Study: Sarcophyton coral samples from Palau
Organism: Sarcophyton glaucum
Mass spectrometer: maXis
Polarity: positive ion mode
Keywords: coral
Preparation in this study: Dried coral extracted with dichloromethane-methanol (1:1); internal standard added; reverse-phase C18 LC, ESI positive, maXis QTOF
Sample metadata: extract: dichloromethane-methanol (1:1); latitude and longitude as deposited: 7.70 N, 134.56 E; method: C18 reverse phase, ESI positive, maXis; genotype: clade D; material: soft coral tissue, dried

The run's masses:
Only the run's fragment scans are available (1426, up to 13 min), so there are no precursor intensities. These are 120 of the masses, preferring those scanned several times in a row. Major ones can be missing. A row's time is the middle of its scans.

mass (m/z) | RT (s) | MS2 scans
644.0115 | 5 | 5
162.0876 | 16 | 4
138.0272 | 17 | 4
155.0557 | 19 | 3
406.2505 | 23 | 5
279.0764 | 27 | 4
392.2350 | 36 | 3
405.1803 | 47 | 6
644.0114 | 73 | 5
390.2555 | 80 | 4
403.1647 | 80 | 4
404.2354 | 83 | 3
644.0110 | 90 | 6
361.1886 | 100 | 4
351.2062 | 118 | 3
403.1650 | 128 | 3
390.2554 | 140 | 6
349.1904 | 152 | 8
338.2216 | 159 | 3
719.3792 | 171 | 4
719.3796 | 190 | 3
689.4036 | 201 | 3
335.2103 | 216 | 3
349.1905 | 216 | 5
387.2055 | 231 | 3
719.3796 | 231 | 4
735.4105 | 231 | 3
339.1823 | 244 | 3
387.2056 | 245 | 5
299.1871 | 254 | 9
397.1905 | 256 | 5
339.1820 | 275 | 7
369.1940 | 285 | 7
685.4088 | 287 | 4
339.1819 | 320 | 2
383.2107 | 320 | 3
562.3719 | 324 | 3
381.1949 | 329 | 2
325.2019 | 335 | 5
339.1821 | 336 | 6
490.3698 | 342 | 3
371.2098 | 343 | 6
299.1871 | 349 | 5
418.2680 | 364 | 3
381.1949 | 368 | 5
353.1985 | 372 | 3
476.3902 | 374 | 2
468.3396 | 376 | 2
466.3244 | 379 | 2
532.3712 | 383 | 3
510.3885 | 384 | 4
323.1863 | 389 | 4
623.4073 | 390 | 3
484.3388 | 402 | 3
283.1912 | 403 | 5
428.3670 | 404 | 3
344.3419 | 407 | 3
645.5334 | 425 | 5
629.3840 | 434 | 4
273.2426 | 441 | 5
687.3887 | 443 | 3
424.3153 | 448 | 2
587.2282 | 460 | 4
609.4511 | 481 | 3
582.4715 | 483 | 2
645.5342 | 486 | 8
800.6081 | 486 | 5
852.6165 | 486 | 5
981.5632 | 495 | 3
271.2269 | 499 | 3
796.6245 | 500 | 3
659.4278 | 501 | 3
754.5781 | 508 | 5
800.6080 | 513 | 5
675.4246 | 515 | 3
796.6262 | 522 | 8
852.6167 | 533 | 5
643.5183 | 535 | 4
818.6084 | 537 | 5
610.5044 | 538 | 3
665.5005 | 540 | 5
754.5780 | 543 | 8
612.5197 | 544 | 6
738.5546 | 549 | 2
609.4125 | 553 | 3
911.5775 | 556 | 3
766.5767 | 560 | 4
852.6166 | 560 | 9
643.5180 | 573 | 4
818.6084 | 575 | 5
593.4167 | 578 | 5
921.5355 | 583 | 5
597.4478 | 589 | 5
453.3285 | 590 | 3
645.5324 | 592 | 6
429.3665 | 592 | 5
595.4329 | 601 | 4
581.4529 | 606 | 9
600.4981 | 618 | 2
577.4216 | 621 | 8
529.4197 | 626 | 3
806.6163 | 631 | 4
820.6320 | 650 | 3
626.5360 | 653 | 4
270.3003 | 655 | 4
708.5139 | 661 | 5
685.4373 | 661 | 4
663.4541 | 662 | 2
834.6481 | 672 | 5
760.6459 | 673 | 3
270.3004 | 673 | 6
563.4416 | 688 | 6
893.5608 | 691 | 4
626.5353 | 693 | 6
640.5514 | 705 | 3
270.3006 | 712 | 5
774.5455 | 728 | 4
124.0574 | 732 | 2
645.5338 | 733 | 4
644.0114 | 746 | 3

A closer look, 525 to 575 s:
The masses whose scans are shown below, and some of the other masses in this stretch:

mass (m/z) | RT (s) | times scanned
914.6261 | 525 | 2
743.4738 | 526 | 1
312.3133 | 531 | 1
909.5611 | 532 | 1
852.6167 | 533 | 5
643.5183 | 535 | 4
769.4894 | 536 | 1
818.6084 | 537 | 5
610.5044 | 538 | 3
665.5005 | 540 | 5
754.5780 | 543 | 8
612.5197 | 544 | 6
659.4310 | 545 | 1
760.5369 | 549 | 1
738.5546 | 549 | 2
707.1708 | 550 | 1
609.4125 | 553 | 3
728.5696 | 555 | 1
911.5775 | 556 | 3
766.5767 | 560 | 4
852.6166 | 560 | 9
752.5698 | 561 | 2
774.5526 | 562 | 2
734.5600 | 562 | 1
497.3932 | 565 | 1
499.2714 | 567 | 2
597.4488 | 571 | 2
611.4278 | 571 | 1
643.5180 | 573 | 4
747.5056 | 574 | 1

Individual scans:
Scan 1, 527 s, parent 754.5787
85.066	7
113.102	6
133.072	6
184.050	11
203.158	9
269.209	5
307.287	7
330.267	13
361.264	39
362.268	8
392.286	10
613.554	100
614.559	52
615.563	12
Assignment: Tentative composition C43H81NO7P+. Estimated probability 0.52.
Assigned peaks: 613.554 C41H73O3+

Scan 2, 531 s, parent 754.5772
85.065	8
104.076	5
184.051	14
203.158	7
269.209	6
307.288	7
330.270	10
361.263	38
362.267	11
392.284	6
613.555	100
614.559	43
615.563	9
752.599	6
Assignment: Tentative composition C43H81NO7P+.

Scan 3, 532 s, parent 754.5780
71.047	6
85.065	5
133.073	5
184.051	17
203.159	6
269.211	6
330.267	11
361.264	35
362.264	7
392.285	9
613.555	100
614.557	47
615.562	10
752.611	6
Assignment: Tentative composition C43H81NO7P+. Estimated probability 0.52.
Assigned peaks: 613.555 C41H73O3+ | 269.211 C16H29O3+ | 184.051 C12H8O2+• | 85.065 C5H9O+

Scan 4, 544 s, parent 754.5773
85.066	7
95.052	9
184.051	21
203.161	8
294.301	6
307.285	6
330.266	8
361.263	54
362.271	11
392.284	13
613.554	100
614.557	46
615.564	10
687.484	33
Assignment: Tentative composition C43H81NO7P+. Estimated probability 0.52.
Assigned peaks: 613.554 C41H73O3+

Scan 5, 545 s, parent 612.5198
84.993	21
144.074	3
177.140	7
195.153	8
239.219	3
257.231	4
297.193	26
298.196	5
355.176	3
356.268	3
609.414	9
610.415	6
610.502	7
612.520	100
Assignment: No formula scored well. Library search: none.

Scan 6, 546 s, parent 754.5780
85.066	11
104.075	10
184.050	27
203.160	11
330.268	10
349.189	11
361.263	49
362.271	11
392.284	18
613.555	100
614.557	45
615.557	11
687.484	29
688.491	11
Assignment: Tentative composition C43H81NO7P+. Estimated probability 0.52.
Assigned peaks: 613.555 C41H73O3+

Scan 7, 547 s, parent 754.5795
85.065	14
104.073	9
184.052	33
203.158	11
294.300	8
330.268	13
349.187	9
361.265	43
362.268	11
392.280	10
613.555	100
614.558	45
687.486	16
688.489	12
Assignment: Tentative composition C43H81NO7P+. Estimated probability 0.52.
Assigned peaks: 613.555 C41H73O3+ | 392.280 C23H38NO4+ | 85.065 C5H9O+

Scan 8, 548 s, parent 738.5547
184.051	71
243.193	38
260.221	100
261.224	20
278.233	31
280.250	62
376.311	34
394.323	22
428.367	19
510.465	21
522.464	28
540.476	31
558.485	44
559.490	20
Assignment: No formula scored well. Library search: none.

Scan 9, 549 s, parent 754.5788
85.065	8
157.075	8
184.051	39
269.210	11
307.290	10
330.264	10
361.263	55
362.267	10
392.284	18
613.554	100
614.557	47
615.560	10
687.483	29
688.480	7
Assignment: Tentative composition C43H81NO7P+. Estimated probability 0.52.
Assigned peaks: 613.554 C41H73O3+ | 361.263 C22H35NO3+• | 330.264 C18H36NO4+ | 85.065 C5H9O+

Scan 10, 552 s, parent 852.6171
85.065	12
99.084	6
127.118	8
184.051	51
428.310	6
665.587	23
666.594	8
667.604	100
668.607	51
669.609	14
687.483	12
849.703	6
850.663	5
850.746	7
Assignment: Tentative composition C48H87NO9P+. Estimated probability 0.52.
Assigned peaks: 667.604 C45H79O3+ | 665.587 C45H77O3+ | 85.065 C5H9O+

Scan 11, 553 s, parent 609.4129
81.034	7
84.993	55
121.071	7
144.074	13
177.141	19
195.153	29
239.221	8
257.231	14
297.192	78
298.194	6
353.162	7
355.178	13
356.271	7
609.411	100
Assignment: Fragments with one fitting formula: 81.034 C5H5O+. No formula scored well. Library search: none.

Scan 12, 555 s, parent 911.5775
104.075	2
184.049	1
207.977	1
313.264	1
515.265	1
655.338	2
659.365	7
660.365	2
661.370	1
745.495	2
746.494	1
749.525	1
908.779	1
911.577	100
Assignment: Losses from the precursor: C6H10O5 to 749.525. No formula scored well. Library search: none.

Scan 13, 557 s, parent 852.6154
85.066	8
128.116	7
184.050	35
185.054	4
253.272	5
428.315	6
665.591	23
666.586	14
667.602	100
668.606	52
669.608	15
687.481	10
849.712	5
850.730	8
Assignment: Tentative composition C48H87NO9P+. Estimated probability 0.52.
Assigned peaks: 667.602 C45H79O3+ | 85.066 C5H9O+

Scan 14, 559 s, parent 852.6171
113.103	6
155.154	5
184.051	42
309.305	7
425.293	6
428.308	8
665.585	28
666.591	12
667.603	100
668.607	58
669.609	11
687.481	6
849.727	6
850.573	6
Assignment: Tentative composition C48H87NO9P+. Estimated probability 0.52.
Assigned peaks: 667.603 C45H79O3+

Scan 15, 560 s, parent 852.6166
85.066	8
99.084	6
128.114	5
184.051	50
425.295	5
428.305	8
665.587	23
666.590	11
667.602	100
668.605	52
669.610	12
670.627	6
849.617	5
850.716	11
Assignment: Tentative composition C48H87NO9P+.

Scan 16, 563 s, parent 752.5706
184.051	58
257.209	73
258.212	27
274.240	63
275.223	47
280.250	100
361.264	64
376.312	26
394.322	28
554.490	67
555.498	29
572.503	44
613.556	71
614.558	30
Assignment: Tentative composition C43H78NO9+.

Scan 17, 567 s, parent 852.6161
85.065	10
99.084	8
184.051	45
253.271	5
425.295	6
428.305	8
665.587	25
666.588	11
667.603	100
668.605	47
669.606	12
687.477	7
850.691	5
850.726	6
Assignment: Tentative composition C48H87NO9P+. Estimated probability 0.52.
Assigned peaks: 667.603 C45H79O3+ | 184.051 C12H8O2+• | 85.065 C5H9O+

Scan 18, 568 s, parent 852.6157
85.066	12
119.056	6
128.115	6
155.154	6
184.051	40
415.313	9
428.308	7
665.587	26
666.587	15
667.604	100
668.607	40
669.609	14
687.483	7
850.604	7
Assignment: Tentative composition C48H87NO9P+. Estimated probability 0.52.
Assigned peaks: 667.604 C45H79O3+ | 184.051 C12H8O2+•

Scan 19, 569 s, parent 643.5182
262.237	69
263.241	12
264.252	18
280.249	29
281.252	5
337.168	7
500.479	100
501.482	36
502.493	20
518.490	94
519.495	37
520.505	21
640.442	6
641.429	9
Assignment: Tentative composition C36H72N2O5P+. This ion alone may not settle the call.

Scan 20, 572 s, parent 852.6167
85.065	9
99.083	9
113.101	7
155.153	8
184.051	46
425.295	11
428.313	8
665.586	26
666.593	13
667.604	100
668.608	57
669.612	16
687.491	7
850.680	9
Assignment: Tentative composition C48H87NO9P+. Estimated probability 0.52.
Assigned peaks: 668.608 C41H83NO3P+ | 667.604 C45H79O3+ | 666.593 C41H81NO3P+ | 428.313 C20H47NO6P+ | 85.065 C5H9O+

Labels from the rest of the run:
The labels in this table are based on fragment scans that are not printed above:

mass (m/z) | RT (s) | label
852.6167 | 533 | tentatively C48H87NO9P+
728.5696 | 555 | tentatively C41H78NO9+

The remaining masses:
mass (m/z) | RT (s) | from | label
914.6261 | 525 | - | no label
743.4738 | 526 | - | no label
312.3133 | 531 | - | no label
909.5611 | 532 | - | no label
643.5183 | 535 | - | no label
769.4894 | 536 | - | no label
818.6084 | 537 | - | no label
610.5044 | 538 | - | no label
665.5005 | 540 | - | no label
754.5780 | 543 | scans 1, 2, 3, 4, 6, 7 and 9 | tentatively C43H81NO7P+
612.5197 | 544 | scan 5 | no label
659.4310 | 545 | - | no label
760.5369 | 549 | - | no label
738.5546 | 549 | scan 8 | no label
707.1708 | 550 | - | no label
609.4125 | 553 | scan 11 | no label
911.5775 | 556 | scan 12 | no label
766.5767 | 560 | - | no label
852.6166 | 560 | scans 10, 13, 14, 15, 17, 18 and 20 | tentatively C48H87NO9P+
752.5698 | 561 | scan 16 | tentatively C43H78NO9+
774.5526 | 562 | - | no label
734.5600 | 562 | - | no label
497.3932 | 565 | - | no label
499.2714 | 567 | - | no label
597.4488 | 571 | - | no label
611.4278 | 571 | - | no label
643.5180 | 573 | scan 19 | tentatively C36H72N2O5P+
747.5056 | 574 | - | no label